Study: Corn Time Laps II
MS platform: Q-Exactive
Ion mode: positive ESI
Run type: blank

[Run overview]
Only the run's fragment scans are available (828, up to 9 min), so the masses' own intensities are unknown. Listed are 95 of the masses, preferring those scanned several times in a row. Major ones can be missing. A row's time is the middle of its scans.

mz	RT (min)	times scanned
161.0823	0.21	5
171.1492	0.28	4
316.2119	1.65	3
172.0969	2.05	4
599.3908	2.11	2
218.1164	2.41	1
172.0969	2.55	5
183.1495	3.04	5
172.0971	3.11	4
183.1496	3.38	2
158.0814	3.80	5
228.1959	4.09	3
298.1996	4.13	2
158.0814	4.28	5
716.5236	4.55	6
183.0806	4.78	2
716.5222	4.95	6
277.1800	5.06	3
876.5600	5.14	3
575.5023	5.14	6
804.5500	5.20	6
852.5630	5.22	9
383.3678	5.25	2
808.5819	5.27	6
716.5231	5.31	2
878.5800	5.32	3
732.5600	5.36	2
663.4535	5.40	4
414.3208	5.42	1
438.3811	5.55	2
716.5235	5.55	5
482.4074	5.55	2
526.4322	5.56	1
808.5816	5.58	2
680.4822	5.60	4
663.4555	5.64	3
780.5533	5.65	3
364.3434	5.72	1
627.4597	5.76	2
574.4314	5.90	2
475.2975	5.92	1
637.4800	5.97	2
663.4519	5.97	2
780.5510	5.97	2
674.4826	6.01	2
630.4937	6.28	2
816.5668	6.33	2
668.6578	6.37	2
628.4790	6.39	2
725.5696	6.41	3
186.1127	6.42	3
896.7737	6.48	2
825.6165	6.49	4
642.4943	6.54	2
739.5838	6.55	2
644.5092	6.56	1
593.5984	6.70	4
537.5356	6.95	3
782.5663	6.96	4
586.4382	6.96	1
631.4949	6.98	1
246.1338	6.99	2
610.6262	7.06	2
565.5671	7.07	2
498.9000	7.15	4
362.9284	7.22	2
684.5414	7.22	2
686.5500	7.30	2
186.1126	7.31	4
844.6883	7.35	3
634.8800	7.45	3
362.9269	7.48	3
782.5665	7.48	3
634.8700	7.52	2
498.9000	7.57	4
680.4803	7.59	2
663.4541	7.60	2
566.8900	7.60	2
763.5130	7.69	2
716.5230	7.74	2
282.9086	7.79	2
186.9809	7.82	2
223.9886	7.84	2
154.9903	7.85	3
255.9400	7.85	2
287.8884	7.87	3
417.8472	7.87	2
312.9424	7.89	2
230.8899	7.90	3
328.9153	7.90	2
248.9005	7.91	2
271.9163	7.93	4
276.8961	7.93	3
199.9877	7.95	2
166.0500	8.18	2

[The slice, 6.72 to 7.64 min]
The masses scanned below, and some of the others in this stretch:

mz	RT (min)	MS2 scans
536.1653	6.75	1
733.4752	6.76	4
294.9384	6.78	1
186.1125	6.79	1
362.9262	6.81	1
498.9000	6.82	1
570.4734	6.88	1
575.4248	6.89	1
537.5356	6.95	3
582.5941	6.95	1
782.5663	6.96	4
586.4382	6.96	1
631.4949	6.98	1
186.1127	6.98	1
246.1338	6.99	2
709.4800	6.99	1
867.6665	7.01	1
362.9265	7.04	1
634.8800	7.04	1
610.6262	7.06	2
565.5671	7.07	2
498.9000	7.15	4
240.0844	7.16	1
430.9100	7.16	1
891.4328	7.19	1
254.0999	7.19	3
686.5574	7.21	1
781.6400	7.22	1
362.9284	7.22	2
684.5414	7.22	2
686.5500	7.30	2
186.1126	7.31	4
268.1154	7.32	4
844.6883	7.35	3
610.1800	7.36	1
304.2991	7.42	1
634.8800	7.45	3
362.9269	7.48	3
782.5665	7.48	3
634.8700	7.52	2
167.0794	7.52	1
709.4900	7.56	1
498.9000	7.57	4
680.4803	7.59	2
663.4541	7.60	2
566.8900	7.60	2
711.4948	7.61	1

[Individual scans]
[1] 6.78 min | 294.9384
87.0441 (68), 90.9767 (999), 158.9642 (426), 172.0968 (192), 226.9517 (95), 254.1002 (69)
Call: Reads as salt cluster ion. Estimated probability 0.80.

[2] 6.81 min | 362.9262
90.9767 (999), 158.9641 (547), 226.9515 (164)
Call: Reads as salt cluster ion. Estimated probability 0.94.

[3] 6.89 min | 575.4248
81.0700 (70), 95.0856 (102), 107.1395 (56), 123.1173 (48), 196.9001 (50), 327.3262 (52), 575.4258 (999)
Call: Likely formula C33H60O6 ([M+Na]+, ion C33H60NaO6+). Another ion of the same compound would help confirm this. Estimated probability 0.73.
Annotated peaks:
- 81.0700 C6H9+
- 95.0856 C7H11+
- 123.1173 C9H15+
- 327.3262 C21H43O2+
- 575.4258 precursor

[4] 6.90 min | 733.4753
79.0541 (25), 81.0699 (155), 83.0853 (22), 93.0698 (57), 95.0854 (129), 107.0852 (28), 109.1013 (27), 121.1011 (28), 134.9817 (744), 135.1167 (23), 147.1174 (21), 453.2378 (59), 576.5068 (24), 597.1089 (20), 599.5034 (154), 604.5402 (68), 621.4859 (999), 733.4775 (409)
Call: Tentative composition C40H71NaO8P+. Estimated probability 0.76.
Annotated peaks:
- 81.0699 C6H9+
- 93.0698 C7H9+
- 95.0854 C7H11+
- 134.9817 CH5NaO4P+
- 733.4775 precursor

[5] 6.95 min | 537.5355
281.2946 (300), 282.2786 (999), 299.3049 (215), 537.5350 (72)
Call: [M+H]+ of C34H68N2O2; probably N-[2-(hexadecanoylamino)ethyl]hexadecanamide, CCCCCCCCCCCCCCCC(=O)NCCNC(=O)CCCCCCCCCCCCCCC or a near isomer. Estimated probability 0.73. Likely class: Fatty Acyls.
Annotated peaks:
- 281.2946 C18H37N2+
- 282.2786 C18H36NO+
- 299.3049 C18H39N2O+
- 537.5350 precursor

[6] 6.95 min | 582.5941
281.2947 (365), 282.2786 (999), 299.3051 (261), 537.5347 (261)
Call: [M+NH4]+ of C36H72N2O2; a weak lead is N-[2-(hexadecanoylamino)ethyl]octadecanamide, CCCCCCCCCCCCCCCCCC(=O)NCCNC(=O)CCCCCCCCCCCCCCC or something close to it. Estimated probability 0.65.
Annotated peaks:
- 281.2947 C18H37N2+
- 282.2786 C18H36NO+
- 299.3051 C18H39N2O+
- 537.5347 C34H69N2O2+ (C2H7N lost)

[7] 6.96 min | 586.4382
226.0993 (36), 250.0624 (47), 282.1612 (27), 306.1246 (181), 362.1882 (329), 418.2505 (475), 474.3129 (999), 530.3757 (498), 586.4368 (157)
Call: Likely formula C36H60NO3P ([M+H]+, ion C36H61NO3P+). Estimated probability 0.82.
Structure candidates for C36H60NO3P [M+H]+, most likely first:
- 0.11 CCCCN(CCCC)P(=O)(Oc1ccc(C(C)(C)C)cc1C(C)(C)C)Oc1ccc(C(C)(C)C)cc1C(C)(C)C (in silico)
- 0.03 CC(C)(C)c1cc(C(C)(C)C)c(OP(N)(=O)Oc2c(C(C)(C)C)cc(C(C)(C)C)cc2C(C)(C)C)c(C(C)(C)C)c1 (in silico)
- 0.86 something else
Annotated peaks:
- 250.0624 C12H13NO3P+
- 306.1246 C16H21NO3P+
- 362.1882 C20H29NO3P+
- 418.2505 C24H37NO3P+
- 474.3129 C28H45NO3P+
- 530.3757 C32H53NO3P+ (C4H8 lost)
- 586.4368 precursor

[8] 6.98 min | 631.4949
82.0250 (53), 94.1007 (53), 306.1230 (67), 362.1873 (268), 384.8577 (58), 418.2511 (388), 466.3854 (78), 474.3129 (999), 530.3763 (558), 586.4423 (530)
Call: Tentative composition C37H68NaO6+. This scan alone may not settle the call. Much of the strong signal is not assigned to this ion.

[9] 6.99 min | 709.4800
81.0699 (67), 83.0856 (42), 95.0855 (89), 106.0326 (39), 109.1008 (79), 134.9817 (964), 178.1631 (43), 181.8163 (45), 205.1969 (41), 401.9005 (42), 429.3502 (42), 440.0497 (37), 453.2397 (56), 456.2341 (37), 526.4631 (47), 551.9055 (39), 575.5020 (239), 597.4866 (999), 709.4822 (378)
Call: Likely formula C38H71O8P ([M+Na]+, ion C38H71NaO8P+). Estimated probability 0.97. Likely class: Glycerophospholipids.
Annotated peaks:
- 81.0699 C6H9+
- 83.0856 C6H11+
- 95.0855 C7H11+
- 109.1008 C8H13+
- 134.9817 CH5NaO4P+
- 429.3502 C25H50O3P+
- 453.2397 C22H39NaO6P+
- 709.4822 precursor

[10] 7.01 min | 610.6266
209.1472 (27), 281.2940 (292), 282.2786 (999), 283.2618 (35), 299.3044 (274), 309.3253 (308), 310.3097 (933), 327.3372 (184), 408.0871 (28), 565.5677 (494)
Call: Tentative composition C38H80N3O2+. Another ion of the same compound would help confirm this. Estimated probability 0.77.
Annotated peaks:
- 281.2940 C18H37N2+
- 282.2786 C18H36NO+
- 299.3044 C18H39N2O+
- 309.3253 C20H41N2+
- 310.3097 C20H40NO+
- 327.3372 C20H43N2O+
- 565.5677 C36H73N2O2+ (C2H7N lost)

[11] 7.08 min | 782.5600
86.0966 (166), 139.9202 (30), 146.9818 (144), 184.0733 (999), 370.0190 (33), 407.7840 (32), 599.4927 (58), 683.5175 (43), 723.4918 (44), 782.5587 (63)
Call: A weak lead: PC 36:5, C44H78NO8P, [M+H]+. What was isolated is the M+2 isotope of that ion. Estimated probability 0.68.

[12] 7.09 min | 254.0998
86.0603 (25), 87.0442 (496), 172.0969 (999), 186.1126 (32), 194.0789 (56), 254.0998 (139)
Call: Tentatively 2-[acetyl(2-acetyloxyethyl)amino]ethyl acetate, CC(=O)OCCN(CCOC(C)=O)C(C)=O (C10H17NO5, [M+Na]+). Estimated probability 0.65.
Structure candidates for C10H17NO5 [M+Na]+, most likely first:
- 0.65 2-[acetyl(2-acetyloxyethyl)amino]ethyl acetate, CC(=O)OCCN(CCOC(C)=O)C(C)=O
- 0.35 something else
Annotated peaks:
- 87.0442 C4H7O2+
- 172.0969 C8H14NO3+ (C2H3NaO2 lost)
- 194.0789 C8H13NNaO3+ (C2H4O2 lost)
- 254.0998 precursor

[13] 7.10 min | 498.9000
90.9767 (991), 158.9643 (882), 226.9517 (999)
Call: Reads as salt cluster ion. Estimated probability 0.96.

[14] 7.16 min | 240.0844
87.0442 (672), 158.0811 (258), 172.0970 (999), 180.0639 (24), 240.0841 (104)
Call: Ranked ion formulas (unconfirmed): C9H15NNaO5+, score 0.19. By mass alone: 87.0442 C4H7O2+.

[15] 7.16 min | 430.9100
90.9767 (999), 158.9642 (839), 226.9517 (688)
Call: Reads as salt cluster ion. Estimated probability 0.80.

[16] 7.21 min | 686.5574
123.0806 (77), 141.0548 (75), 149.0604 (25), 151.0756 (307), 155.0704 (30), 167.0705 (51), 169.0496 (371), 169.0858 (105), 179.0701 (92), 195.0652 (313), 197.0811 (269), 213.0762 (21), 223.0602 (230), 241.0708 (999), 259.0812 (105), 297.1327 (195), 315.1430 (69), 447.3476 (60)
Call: By mass alone: 141.0548 C7H9O3+, 123.0806 C8H11O+.

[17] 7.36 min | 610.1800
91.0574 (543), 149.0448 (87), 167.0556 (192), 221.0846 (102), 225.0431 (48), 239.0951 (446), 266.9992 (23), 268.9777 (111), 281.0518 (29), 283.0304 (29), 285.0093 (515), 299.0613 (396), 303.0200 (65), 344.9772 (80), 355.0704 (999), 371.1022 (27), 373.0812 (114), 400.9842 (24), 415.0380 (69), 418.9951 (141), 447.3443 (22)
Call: Reads as siloxane background ion. Estimated probability 0.95.

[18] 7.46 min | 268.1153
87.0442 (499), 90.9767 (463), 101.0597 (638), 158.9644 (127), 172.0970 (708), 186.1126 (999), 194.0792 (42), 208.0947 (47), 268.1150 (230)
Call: Likely formula C11H19NO5 ([M+Na]+, ion C11H19NNaO5+). Estimated probability 0.80. Likely class: Carboxylic acids and derivatives. Another ion of the same compound would help confirm this.
Annotated peaks:
- 87.0442 C4H7O2+
- 101.0597 C5H9O2+
- 172.0970 C8H14NO3+ (C3H5NaO2 lost)
- 186.1126 C9H16NO3+ (C2H3NaO2 lost)
- 194.0792 C8H13NNaO3+ (C3H6O2 lost)
- 208.0947 C9H15NNaO3+ (C2H4O2 lost)
- 268.1150 precursor

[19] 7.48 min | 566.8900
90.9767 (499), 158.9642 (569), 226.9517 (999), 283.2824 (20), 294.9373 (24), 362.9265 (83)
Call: Reads as salt cluster ion. Estimated probability 0.80.

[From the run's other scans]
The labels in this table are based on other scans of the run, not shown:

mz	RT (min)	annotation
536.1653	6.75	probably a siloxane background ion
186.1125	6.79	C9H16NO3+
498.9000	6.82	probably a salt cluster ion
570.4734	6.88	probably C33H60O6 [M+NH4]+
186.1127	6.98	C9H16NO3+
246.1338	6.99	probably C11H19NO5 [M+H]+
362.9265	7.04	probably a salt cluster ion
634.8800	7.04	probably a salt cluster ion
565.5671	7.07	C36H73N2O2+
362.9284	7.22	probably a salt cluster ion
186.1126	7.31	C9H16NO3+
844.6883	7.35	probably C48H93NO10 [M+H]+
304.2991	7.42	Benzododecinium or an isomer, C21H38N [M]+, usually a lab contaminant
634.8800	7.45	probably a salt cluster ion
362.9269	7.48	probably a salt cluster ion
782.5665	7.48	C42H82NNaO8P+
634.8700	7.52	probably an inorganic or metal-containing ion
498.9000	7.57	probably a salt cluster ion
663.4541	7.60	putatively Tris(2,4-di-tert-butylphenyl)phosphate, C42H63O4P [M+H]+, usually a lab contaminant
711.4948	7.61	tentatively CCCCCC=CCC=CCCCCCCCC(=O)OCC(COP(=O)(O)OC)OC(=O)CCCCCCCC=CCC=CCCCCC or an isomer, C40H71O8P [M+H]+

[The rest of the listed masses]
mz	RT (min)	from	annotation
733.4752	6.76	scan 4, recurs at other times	tentatively C40H71NaO8P+ (perhaps background, or a peak's tail)
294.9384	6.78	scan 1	probably a salt cluster ion
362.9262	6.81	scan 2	probably a salt cluster ion
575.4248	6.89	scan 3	probably C33H60O6 [M+Na]+
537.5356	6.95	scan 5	likely N-[2-(hexadecanoylamino)ethyl]hexadecanamide or an isomer, C34H68N2O2 [M+H]+, usually a lab contaminant
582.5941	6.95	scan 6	tentatively N-[2-(hexadecanoylamino)ethyl]octadecanamide or an isomer, C36H72N2O2 [M+NH4]+, usually a lab contaminant
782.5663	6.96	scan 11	perhaps an isotope peak of C44H79NO8P+
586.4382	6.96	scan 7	probably C36H60NO3P [M+H]+
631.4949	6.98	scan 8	tentatively C37H68NaO6+ (the spectrum may be mixed)
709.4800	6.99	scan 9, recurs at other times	probably C38H71O8P [M+Na]+ (perhaps background, or a peak's tail)
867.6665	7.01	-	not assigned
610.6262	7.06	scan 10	tentatively C38H80N3O2+
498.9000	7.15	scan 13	probably a salt cluster ion
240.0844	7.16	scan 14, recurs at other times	not assigned (perhaps background, or a peak's tail)
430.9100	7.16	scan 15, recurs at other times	probably a salt cluster ion (perhaps background, or a peak's tail)
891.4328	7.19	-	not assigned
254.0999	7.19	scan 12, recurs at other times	tentatively 2-[acetyl(2-acetyloxyethyl)amino]ethyl acetate, C10H17NO5 [M+Na]+, usually a lab contaminant (perhaps background, or a peak's tail)
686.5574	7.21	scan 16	not assigned
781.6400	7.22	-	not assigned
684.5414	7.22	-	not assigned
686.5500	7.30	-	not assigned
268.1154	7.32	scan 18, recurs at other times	probably C11H19NO5 [M+Na]+ (perhaps background, or a peak's tail)
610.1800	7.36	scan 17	probably a siloxane background ion
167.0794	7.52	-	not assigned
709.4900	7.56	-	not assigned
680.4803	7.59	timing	probably [M+NH4]+ of the molecule that gives 663.4541 (putatively Tris(2,4-di-tert-butylphenyl)phosphate), usually a lab contaminant
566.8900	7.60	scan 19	probably a salt cluster ion

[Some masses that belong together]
- At 7.60 min, 2 masses probably come from one molecule, putatively Tris(2,4-di-tert-butylphenyl)phosphate (C42H63O4P), usually a lab contaminant: 663.4541 [M+H]+ and 680.4803 [M+NH4]+.